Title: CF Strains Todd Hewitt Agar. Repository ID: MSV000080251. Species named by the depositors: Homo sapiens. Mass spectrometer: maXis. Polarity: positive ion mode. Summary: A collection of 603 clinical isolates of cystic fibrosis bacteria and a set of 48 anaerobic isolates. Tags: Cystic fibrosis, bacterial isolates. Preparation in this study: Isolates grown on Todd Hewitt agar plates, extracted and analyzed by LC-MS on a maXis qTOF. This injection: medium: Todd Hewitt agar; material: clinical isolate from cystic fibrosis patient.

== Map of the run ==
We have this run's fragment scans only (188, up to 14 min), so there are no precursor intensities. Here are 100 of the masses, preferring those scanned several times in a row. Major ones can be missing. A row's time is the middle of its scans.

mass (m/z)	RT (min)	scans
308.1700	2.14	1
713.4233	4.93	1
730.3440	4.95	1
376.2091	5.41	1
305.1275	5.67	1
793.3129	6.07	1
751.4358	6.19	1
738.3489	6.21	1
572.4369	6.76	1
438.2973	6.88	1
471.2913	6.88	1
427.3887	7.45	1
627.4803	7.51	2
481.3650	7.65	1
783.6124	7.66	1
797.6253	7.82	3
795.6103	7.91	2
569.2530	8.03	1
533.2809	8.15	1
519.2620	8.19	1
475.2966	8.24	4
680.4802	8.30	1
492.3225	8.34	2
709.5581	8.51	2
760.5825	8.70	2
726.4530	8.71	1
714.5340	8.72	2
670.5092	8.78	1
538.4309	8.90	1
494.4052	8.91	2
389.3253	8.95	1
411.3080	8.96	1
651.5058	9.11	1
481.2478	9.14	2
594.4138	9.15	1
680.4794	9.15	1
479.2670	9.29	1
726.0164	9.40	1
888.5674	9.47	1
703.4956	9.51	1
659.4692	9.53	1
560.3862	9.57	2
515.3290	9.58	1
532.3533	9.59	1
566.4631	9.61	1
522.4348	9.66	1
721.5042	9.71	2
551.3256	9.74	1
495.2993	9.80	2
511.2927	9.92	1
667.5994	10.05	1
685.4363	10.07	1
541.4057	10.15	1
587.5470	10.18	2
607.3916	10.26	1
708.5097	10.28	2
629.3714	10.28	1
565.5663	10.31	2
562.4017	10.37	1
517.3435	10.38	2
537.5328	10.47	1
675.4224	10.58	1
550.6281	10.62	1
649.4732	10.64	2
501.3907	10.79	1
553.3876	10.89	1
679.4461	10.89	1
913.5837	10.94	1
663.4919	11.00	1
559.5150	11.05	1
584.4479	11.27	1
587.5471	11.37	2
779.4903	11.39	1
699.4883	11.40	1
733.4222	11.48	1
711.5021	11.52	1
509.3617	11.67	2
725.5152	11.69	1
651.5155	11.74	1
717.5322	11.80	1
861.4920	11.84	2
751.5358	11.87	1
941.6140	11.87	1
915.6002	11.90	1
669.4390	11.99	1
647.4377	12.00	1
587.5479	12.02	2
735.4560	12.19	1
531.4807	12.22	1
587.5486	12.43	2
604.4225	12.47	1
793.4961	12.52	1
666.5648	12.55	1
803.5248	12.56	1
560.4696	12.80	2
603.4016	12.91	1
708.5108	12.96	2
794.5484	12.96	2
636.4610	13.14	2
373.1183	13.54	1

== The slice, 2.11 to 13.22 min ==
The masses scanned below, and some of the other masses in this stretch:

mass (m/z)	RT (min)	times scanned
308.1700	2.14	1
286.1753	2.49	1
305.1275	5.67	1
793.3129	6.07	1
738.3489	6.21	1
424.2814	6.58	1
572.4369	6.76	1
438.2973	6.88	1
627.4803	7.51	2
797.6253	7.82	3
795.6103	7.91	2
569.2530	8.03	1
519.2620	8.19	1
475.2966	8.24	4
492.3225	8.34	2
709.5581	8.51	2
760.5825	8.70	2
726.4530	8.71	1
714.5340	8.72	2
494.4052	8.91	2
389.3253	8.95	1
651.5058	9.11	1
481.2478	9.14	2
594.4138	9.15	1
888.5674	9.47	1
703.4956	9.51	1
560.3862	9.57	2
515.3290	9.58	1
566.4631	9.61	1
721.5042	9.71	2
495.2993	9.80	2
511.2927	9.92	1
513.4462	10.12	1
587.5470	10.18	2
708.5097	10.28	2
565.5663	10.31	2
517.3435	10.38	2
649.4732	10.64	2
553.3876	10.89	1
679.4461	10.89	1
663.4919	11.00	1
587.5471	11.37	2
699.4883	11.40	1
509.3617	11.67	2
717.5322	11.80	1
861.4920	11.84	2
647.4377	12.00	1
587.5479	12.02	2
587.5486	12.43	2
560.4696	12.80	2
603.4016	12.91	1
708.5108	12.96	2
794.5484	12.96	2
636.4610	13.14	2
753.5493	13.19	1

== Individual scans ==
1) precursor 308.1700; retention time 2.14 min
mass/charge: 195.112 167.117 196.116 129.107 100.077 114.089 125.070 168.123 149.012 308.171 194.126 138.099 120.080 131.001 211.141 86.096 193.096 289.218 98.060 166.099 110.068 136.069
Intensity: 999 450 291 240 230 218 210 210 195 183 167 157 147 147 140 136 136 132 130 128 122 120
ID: Low-mass fragments fit 120.080 C8H10N+, 86.096 C5H12N+.

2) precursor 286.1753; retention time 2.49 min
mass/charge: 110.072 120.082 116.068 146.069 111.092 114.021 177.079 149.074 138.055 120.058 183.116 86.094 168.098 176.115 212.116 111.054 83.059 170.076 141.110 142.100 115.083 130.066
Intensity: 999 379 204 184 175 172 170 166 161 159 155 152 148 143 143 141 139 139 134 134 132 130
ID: Low-mass fragments fit 120.082 C8H10N+, 111.092 C6H11N2+. Often a marker: 120.082 (phenylalanine immonium); isomers are possible. Candidate ion formulas, none certain: C13H24N3O4+, score 0.12.

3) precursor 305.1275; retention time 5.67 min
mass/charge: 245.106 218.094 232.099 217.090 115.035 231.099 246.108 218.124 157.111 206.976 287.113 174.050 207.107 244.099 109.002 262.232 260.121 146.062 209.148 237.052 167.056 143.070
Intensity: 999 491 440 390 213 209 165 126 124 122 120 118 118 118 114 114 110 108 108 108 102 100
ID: Best ion formula, uncertain: C19H17N2O2+.

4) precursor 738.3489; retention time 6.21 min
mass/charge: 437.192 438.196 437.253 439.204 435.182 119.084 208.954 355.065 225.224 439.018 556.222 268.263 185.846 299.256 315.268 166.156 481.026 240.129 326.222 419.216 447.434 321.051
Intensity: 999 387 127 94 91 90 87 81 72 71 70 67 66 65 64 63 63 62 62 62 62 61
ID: Candidate ion formulas, none certain: C35H57NNaO12S+, score 0.08.

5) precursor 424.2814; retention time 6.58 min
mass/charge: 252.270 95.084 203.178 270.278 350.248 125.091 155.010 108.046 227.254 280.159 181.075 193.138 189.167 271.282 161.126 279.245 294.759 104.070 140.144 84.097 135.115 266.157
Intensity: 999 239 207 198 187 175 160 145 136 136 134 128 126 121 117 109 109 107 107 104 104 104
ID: Low-mass fragments fit 140.144 C9H18N+, 104.070 C4H10NO2+.

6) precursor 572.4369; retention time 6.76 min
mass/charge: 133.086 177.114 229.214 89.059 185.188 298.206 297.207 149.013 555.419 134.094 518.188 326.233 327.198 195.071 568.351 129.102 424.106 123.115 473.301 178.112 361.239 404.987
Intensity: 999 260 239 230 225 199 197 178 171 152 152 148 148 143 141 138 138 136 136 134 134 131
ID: Best ion formula, uncertain: C28H62NO10+.

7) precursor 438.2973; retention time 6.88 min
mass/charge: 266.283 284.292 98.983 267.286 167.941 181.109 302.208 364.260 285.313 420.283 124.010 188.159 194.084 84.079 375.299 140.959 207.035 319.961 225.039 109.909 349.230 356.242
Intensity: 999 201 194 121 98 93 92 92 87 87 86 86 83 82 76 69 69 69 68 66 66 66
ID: Probably LPE O-16:1, C21H44NO6P, as [M+H]+.
Fragment ions:
- 84.079 = C5H10N+
- 98.983 = H4O4P+
- 140.959 = CH2O6P+
- 266.283 = C18H36N+ (C3H9O6P lost)
- 284.292 = C18H38NO+ (C3H7O5P lost)
- 285.313 = C19H41O+ (C2H4NO5P lost)
- 364.260 = C18H39NO4P+ (C3H6O2 lost)
- 420.283 = C21H43NO5P+ (H2O lost)

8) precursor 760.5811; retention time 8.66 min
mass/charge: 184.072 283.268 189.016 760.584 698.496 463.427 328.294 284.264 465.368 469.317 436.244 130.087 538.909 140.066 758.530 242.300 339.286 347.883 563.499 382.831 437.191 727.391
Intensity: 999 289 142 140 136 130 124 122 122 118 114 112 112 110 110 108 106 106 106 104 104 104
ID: [M+H]+ of PC 34:1, C42H82NO8P (rule-based lipid annotation).
Fragment ions:
- 130.087 = C6H12NO2+
- 184.072 = C5H15NO4P+
- 339.286 = C21H39O3+
- 436.244 = C20H39NO7P+
- 463.427 = C27H60O3P+
- 465.368 = C25H54O5P+
- 563.499 = C36H67O4+ (C6H16NO4P lost)
- 760.584 = C42H83NO8P+ (precursor)

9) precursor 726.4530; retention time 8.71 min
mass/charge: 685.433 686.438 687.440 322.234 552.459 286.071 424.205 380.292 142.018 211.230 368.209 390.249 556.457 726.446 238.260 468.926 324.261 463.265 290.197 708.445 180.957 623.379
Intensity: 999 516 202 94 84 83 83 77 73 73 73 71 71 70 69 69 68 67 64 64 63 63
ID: Candidate ion formulas, none certain: C37H64N3O11+, score 0.18.

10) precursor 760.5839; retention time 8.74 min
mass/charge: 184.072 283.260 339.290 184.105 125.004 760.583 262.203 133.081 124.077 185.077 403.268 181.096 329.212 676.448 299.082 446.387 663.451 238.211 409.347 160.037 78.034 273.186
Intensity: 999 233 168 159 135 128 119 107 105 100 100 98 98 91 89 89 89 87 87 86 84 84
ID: [M+H]+ of PC 34:1, C42H82NO8P (rule-based lipid annotation).
Fragment ions:
- 78.034 = C5H4N+
- 184.072 = C5H15NO4P+
- 262.203 = C13H28NO4+
- 273.186 = C18H25O2+
- 409.347 = C29H45O+
- 760.583 = C42H83NO8P+ (precursor)

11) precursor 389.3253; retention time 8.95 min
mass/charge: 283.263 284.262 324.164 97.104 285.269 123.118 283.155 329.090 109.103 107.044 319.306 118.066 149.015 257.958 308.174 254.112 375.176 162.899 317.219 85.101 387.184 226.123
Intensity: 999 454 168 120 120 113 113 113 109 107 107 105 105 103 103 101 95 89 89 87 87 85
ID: C22H45O5+; most likely C22H44O5 as [M+H]+. No structure assigned. Some main peaks are unassigned, so the spectrum may be mixed.

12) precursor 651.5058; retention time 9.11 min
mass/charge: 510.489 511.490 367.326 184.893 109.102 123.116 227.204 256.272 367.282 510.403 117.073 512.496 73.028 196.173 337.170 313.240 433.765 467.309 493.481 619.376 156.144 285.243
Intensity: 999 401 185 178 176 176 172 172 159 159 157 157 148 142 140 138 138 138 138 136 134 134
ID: Neutral losses: C2H8NO4P to 510.489. Low-mass fragments fit 73.028 C3H5O2+.

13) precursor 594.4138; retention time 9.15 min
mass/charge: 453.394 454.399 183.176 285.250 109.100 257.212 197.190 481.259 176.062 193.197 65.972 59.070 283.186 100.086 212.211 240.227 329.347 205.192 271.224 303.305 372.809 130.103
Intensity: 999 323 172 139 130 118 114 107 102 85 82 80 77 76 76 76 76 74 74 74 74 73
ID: Lipid: PE 25:0 (C30H60NO8P, [M+H]+).
Fragment ions:
- 109.100 = C8H13+
- 197.190 = C13H25O+
- 257.212 = C15H29O3+
- 271.224 = C16H31O3+
- 303.305 = C22H39+
- 453.394 = C28H53O4+ (C2H8NO4P lost)

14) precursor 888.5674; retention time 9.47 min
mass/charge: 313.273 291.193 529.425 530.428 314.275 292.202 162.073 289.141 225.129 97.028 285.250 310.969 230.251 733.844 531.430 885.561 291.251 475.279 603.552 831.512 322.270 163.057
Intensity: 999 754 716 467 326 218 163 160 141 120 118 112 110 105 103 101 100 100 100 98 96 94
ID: Fragments are those of a digalactosyldiacylglycerol. Mass fits DGDG 15:4_16:0, C46H78O15, as [M+NH4]+.
Fragment ions:
- 97.028 = C5H5O2+
- 289.141 = C17H21O4+
- 291.193 = C18H27O3+
- 291.251 = C16H35O4+
- 313.273 = C19H37O3+
- 475.279 = C31H39O4+
- 529.425 = C34H57O4+
- 831.512 = C43H75O15+ (C3H7N lost)

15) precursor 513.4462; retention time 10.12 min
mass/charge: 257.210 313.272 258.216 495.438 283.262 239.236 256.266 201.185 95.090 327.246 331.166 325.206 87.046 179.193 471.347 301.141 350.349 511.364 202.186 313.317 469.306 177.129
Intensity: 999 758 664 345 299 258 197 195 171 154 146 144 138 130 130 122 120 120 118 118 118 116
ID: Candidate ion formulas, none certain: C31H62O3P+, score 0.10.

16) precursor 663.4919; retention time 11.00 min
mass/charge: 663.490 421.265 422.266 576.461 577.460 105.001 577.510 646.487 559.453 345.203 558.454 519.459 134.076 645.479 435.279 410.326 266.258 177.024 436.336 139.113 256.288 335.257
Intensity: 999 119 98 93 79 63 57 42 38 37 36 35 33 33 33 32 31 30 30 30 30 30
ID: Best ion formula, uncertain: C36H68N2NaO7+.
Possible structures for C36H68N2O7 [M+Na]+ (probability):
- CC(C)CCCCCCCCCCCC(=O)OC(CCCCCCCCCCC(C)C)CC(=O)NCC(=O)NC(CO)C(=O)O, p=0.38
- Topostin D (D640), CCCCCCCCCCCCCC(CC(=O)NCC(=O)NC(CO)C(=O)O)OC(=O)CCCCCCCCCCCC(C)C, p=0.10
- other, p=0.52
Fragment ions:
- 421.265 = C21H38N2NaO5+
- 435.279 = C22H40N2NaO5+
- 436.336 = C24H47NNaO4+
- 558.454 = C35H60NO4+
- 559.453 = C32H63O7+ (C4H5N2Na lost)
- 577.460 = C34H61N2O5+
- 645.479 = C36H66N2NaO6+ (H2O lost)
- 663.490 = C36H68N2NaO7+ (precursor)

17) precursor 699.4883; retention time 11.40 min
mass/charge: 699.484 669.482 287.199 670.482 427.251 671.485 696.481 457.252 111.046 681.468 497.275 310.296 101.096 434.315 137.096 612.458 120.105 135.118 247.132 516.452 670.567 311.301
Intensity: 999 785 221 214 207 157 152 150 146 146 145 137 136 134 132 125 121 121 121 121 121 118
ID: Unassigned.

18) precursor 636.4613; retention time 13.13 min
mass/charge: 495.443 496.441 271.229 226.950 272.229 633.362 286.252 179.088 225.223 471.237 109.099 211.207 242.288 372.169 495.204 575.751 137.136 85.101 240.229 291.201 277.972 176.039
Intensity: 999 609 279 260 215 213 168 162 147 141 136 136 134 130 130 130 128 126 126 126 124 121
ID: Lipid: PE 28:0 (C33H66NO8P, [M+H]+).
Fragment ions:
- 85.101 = C6H13+
- 286.252 = C20H32N+
- 495.443 = C31H59O4+ (C2H8NO4P lost)

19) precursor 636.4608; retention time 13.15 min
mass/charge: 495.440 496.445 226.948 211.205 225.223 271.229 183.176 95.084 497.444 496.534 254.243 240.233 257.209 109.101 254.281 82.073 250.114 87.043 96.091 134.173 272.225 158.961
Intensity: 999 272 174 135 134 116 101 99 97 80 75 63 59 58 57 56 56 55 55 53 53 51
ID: Fragments are those of a phosphatidylethanolamine. Mass fits PE 28:0, C33H66NO8P, as [M+H]+.
Fragment ions:
- 87.043 = C4H7O2+
- 95.084 = C7H11+
- 109.101 = C8H13+
- 211.205 = C14H27O+
- 240.233 = C15H30NO+
- 257.209 = C15H29O3+
- 495.440 = C31H59O4+ (C2H8NO4P lost)

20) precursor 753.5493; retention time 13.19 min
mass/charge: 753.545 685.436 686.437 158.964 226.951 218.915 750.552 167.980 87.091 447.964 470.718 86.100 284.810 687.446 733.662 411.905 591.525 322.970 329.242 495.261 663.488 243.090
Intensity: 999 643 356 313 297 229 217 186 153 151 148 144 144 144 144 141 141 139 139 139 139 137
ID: Low-mass fragments fit 87.091 C4H11N2+.

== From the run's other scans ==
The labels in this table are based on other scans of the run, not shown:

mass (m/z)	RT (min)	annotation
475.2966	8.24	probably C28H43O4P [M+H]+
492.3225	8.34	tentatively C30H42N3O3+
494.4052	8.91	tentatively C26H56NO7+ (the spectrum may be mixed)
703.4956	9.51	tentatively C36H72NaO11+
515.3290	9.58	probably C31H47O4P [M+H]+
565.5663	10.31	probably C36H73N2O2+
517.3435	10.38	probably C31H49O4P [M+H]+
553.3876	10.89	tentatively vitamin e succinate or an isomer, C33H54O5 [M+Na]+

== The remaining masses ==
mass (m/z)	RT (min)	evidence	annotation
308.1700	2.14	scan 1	unknown
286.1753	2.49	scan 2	unknown
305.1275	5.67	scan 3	tentatively C19H17N2O2+
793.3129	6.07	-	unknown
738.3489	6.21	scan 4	unknown
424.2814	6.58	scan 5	unknown
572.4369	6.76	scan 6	tentatively C28H62NO10+
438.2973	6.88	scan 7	likely LPE O-16:1, C21H44NO6P [M+H]+
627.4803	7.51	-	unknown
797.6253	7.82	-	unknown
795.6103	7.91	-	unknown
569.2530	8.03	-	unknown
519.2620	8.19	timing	probably [M+2Na-H]+ of the molecule that gives 475.2966 (C28H43O4P)
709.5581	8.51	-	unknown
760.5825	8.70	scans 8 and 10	PC 34:1, C42H82NO8P [M+H]+
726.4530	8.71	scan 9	unknown
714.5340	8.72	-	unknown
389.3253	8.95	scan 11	probably C22H44O5 [M+H]+ (the spectrum may be mixed)
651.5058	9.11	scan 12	unknown
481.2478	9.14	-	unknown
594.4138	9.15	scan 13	PE 25:0, C30H60NO8P [M+H]+
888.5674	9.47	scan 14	DGDG 15:4_16:0, C46H78O15 [M+NH4]+
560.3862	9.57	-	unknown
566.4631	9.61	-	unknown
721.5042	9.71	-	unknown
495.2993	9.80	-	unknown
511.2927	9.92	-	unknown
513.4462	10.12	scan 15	unknown
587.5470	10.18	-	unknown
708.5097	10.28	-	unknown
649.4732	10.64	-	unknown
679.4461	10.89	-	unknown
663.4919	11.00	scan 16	tentatively C36H68N2NaO7+
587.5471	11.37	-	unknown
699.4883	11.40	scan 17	unknown
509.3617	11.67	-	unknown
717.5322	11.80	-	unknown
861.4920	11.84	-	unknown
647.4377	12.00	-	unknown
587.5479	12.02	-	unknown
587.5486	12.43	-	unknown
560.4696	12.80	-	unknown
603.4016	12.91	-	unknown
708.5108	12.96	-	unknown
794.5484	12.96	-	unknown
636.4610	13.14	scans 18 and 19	PE 28:0, C33H66NO8P [M+H]+
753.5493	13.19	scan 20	unknown

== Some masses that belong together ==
- At 8.24 min, 2 masses probably come from one molecule, C28H43O4P: 475.2966 [M+H]+ and 519.2620 [M+2Na-H]+.